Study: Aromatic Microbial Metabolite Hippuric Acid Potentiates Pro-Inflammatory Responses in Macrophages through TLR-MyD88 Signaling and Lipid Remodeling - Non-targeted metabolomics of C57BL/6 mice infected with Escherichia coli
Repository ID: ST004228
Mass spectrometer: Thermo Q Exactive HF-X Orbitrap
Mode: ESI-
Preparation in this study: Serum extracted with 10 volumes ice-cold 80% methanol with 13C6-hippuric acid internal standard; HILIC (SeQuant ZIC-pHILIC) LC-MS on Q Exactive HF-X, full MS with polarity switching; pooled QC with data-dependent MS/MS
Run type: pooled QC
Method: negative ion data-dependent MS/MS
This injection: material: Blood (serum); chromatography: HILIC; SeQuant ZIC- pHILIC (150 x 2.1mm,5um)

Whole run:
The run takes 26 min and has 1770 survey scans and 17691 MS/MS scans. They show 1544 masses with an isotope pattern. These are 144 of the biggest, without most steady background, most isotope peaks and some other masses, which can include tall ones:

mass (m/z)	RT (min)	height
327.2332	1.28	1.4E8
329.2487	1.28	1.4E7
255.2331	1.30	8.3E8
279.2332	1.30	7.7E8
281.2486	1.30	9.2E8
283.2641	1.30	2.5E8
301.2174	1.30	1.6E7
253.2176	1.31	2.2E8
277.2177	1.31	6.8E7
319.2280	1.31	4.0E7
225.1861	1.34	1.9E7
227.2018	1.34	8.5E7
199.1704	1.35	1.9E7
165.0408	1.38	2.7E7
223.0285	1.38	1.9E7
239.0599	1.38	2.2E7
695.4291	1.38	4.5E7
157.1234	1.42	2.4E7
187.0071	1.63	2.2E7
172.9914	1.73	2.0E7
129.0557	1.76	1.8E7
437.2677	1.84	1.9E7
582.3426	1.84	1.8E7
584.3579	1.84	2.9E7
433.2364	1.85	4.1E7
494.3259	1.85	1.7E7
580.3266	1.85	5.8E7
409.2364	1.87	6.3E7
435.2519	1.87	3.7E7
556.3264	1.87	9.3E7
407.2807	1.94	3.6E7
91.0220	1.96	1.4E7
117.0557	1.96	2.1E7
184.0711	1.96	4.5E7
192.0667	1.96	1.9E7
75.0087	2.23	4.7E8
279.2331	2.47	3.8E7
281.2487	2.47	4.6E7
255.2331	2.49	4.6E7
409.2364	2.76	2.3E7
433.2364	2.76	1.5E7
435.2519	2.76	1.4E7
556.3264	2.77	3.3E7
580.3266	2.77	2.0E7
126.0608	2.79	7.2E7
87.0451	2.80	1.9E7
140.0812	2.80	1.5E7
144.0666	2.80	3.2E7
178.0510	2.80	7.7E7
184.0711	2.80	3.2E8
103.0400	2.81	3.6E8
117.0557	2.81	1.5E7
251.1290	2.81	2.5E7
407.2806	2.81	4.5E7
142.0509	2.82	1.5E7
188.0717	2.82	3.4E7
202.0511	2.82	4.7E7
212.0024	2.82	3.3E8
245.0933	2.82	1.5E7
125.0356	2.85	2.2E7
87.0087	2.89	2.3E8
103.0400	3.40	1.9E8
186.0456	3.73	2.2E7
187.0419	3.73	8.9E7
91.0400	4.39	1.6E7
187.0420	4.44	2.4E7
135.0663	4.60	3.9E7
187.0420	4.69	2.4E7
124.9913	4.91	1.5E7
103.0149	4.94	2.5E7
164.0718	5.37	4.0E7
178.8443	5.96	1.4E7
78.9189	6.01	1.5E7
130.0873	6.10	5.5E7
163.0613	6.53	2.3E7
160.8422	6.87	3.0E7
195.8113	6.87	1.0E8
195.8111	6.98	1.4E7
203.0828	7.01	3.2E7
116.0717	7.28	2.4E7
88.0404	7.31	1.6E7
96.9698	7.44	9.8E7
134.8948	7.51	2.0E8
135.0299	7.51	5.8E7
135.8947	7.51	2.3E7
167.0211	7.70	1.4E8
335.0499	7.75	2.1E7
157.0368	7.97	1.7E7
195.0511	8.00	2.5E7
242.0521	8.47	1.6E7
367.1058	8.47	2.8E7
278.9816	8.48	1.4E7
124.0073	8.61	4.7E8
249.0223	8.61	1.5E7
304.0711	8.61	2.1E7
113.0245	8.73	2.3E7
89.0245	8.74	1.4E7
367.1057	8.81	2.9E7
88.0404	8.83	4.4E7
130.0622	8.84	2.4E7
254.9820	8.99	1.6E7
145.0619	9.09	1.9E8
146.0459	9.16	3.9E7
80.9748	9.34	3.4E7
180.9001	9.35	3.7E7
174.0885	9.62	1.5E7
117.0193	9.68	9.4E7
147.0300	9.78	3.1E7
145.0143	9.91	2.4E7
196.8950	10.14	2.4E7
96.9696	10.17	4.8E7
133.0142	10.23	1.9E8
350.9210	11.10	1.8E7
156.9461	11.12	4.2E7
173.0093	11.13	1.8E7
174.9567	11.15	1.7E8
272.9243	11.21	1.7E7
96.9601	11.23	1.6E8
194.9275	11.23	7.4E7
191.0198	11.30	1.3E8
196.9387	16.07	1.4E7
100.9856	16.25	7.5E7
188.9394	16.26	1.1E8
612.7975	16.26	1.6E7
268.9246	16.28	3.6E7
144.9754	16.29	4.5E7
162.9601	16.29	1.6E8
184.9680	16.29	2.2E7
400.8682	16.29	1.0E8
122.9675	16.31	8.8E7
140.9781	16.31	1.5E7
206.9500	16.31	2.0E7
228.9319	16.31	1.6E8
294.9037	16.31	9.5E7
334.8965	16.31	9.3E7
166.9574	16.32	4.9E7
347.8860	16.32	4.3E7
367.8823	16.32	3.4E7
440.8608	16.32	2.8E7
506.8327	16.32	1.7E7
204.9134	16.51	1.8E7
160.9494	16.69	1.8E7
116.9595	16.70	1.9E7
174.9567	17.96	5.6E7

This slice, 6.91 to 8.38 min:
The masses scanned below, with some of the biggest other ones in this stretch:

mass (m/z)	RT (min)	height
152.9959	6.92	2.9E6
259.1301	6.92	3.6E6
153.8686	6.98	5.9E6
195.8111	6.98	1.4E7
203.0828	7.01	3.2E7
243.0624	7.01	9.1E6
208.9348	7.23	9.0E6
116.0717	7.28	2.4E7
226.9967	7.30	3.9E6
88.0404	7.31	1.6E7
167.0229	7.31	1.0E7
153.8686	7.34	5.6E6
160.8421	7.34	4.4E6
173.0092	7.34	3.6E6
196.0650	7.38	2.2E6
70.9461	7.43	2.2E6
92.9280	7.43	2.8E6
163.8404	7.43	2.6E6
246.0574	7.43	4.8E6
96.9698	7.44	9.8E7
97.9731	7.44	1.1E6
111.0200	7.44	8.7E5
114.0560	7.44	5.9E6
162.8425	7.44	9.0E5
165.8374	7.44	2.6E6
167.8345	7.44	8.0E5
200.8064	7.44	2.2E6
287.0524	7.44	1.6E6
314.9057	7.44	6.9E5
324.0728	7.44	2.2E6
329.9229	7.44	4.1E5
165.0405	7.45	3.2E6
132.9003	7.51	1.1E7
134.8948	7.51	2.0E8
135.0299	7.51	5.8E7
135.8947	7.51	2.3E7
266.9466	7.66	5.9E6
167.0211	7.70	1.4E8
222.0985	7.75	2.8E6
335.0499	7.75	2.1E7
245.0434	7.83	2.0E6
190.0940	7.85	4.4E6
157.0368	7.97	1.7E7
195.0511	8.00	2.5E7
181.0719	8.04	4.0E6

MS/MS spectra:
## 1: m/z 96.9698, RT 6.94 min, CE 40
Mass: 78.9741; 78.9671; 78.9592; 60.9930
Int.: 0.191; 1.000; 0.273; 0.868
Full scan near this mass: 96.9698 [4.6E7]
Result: Ion formula probably CH2ClO3-. Much of the strong signal is not assigned to this ion.

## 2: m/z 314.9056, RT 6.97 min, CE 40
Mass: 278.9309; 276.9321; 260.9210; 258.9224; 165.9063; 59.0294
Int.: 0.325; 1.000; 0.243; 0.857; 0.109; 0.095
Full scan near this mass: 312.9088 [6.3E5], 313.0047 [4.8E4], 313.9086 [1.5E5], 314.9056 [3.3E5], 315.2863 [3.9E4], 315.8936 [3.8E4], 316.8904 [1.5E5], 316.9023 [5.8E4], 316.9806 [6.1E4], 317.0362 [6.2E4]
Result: Reads as inorganic or metal-containing ion.

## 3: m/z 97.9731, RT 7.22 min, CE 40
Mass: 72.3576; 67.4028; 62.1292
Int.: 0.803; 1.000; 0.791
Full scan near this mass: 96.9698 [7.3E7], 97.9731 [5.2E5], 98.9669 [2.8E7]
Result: Ion formula probably CH2ClO3-. What was isolated is the M+1 isotope of that ion.

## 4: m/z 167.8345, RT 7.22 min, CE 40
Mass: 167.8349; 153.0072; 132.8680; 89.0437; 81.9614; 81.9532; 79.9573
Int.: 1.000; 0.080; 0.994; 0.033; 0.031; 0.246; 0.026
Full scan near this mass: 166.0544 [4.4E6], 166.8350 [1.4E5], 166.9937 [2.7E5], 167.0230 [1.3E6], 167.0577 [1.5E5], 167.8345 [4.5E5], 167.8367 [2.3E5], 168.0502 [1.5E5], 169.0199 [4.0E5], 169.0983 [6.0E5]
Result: Reads as inorganic or metal-containing ion. The spectrum may be mixed.

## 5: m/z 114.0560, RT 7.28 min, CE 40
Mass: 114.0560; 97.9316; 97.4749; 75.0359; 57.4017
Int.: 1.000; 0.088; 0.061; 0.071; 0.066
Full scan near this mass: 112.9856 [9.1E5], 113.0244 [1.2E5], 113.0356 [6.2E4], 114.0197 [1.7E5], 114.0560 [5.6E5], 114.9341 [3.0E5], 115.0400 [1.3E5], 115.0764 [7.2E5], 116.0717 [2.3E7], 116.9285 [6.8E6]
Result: Ion formula probably C5H8NO2-. Possibly formed in the source.

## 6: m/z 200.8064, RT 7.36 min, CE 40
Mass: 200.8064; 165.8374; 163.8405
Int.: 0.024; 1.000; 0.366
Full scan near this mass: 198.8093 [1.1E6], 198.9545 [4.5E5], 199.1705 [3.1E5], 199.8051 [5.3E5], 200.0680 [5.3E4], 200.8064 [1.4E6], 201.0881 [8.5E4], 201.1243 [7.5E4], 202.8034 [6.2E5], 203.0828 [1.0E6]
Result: Reads as inorganic or metal-containing ion. This scan alone may not settle the call.

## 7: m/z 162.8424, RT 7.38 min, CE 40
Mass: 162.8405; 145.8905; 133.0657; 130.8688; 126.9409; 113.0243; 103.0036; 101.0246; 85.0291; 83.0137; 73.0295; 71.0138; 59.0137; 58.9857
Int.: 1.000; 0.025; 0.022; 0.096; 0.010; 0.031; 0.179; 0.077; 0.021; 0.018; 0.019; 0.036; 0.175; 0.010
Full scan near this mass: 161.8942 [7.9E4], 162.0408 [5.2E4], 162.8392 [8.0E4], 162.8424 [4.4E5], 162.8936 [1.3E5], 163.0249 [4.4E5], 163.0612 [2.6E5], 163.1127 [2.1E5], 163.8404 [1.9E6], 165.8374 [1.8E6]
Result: Unknown. The spectrum may be mixed.

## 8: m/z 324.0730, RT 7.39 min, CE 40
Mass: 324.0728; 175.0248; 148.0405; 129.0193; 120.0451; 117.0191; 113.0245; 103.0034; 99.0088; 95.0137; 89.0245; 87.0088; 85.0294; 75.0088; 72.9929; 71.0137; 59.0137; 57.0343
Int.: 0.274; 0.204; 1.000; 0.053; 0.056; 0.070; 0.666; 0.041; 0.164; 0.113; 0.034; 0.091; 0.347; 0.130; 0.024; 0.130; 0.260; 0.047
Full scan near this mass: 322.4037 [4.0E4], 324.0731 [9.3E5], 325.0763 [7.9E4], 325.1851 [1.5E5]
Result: Composition C14H14NO8-; not identified further.
Fragment ions:
  57.0343 C3H5O-
  59.0137 C2H3O2-
  71.0137 C3H3O2-
  75.0088 C2H3O3-
  85.0294 C4H5O2-
  87.0088 C3H3O3-
  95.0137 C5H3O2-
  99.0088 C4H3O3-
  103.0034 C3H3O4-
  113.0245 C5H5O3-
  117.0191 C4H5O4-
  120.0451 C7H6NO-
  129.0193 C5H5O4- loss of C9H9NO4
  148.0405 C8H6NO2- loss of C6H8O6
  175.0248 C6H7O6- loss of C8H7NO2
  324.0728 C14H14NO8- precursor

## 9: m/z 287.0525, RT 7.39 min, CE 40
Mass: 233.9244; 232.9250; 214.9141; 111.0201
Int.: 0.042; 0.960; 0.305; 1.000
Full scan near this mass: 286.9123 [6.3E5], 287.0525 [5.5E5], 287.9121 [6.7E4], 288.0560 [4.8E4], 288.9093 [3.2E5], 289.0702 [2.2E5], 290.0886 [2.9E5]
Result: Ion formula probably C10H11N2O8-. The call may need more than this one scan. Much of the strong signal is not assigned to this ion. The spectrum may be mixed.

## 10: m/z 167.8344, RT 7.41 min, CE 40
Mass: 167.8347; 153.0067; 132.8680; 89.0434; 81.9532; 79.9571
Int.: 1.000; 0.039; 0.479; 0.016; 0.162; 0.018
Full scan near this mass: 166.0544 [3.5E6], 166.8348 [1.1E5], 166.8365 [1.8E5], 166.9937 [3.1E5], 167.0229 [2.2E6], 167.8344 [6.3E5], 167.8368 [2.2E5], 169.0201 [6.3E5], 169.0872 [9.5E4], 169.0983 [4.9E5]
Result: Reads as inorganic or metal-containing ion.

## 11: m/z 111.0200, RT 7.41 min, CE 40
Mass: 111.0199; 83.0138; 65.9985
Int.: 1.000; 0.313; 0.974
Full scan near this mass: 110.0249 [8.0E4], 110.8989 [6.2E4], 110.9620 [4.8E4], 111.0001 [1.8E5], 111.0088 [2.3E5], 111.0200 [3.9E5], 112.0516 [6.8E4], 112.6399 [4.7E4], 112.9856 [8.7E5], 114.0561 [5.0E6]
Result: Ion C4H3N2O2-, likely [M-H]- of C4H4N2O2; structure open. This scan alone may not settle the call. The spectrum may be mixed.
Structure candidates for C4H4N2O2 [M-H]-, most likely first:
  4-hydroxy-1H-pyrimidin-6-one, O=c1cc(O)nc[nH]1 (29%)
  other (71%)
Fragment ions:
  65.9985 C3NO- loss of CH3NO
  111.0199 C4H3N2O2- precursor

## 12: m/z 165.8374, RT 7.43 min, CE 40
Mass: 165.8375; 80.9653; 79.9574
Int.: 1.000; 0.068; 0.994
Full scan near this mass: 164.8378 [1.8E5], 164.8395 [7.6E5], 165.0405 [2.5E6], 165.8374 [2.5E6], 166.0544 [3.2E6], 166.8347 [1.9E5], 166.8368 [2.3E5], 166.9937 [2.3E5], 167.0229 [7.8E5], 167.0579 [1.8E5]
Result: Reads as inorganic or metal-containing ion. The spectrum may be mixed.

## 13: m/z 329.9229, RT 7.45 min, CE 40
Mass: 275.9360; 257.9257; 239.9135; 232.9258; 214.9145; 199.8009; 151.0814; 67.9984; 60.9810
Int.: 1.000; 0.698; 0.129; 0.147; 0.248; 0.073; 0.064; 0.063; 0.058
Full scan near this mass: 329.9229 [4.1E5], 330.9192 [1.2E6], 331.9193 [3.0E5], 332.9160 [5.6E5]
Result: Reads as inorganic or metal-containing ion.

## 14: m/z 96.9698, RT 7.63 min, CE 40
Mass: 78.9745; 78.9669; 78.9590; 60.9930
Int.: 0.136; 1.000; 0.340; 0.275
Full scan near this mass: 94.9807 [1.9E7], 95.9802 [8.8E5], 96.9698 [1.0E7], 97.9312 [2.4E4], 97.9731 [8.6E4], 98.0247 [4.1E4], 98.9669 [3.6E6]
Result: Reads as inorganic or metal-containing ion.

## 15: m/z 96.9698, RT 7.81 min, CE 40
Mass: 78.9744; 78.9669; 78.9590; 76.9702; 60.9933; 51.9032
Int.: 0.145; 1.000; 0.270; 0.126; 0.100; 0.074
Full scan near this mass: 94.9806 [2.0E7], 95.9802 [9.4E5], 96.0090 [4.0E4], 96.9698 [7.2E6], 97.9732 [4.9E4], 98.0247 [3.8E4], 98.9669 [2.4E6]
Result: Reads as inorganic or metal-containing ion.

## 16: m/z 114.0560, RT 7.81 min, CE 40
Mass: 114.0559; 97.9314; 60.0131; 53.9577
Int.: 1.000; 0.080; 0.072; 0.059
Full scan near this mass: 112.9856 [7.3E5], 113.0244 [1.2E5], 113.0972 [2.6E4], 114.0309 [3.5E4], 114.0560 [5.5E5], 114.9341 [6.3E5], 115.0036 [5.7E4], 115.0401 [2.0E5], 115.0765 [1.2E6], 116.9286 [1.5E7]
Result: Ion formula probably C5H8NO2-.

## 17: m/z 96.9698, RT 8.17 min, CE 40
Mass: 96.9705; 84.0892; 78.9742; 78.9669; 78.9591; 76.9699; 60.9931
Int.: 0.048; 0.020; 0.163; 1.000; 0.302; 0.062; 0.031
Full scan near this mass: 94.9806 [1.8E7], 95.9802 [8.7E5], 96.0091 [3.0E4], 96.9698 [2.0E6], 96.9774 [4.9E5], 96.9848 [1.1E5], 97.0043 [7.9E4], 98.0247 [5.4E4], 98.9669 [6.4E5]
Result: Reads as inorganic or metal-containing ion.

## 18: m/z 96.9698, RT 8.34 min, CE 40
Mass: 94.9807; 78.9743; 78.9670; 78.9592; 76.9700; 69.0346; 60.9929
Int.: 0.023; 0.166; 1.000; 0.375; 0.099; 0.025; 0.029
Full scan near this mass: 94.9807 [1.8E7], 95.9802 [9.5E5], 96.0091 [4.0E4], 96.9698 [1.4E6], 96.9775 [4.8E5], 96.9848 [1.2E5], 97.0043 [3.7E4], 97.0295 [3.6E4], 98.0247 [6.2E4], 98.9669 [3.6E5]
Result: Reads as inorganic or metal-containing ion.

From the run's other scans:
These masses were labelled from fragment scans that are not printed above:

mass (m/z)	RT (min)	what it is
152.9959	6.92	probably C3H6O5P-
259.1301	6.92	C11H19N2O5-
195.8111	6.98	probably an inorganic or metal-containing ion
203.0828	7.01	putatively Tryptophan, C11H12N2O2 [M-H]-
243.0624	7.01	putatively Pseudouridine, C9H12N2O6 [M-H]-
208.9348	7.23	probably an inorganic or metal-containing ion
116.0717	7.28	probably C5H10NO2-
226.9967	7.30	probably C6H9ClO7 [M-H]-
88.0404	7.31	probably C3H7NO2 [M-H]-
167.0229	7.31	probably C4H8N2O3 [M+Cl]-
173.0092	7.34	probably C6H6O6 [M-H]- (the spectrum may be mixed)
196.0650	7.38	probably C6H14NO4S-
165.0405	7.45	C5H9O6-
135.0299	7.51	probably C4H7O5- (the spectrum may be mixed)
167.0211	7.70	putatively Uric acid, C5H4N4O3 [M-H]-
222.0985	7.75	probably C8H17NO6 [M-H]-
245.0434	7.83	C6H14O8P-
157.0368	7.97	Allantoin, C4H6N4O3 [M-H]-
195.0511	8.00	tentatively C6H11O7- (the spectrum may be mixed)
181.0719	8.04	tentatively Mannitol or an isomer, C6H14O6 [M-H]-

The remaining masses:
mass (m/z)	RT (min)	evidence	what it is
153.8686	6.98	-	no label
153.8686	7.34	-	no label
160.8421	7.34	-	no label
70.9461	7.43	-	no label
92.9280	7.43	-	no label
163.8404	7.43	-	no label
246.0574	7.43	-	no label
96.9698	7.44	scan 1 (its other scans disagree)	tentatively CH2ClO3- (the spectrum may be mixed)
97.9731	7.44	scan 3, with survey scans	probably an isotope peak of 96.9698
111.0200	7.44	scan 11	probably C4H4N2O2 [M-H]- (the spectrum may be mixed)
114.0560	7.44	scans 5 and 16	tentatively C5H8NO2-
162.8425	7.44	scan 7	no label
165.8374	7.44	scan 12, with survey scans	probably an isotope peak of 163.8404
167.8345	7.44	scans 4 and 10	probably an inorganic or metal-containing ion
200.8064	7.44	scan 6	probably an inorganic or metal-containing ion
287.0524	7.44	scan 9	tentatively C10H11N2O8- (the spectrum may be mixed)
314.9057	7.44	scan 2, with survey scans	probably an isotope peak of 312.9086
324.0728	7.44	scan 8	C14H14NO8-
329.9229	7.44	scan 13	probably an inorganic or metal-containing ion
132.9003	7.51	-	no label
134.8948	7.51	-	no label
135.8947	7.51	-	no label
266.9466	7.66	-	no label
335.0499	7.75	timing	probably [2M-H]- of the molecule that gives 167.0211 (putatively Uric acid)
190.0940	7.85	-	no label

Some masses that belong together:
- At 7.70 min, 2 masses probably come from one molecule, putatively Uric acid (C5H4N4O3): 167.0211 [M-H]- and 335.0499 [2M-H]-.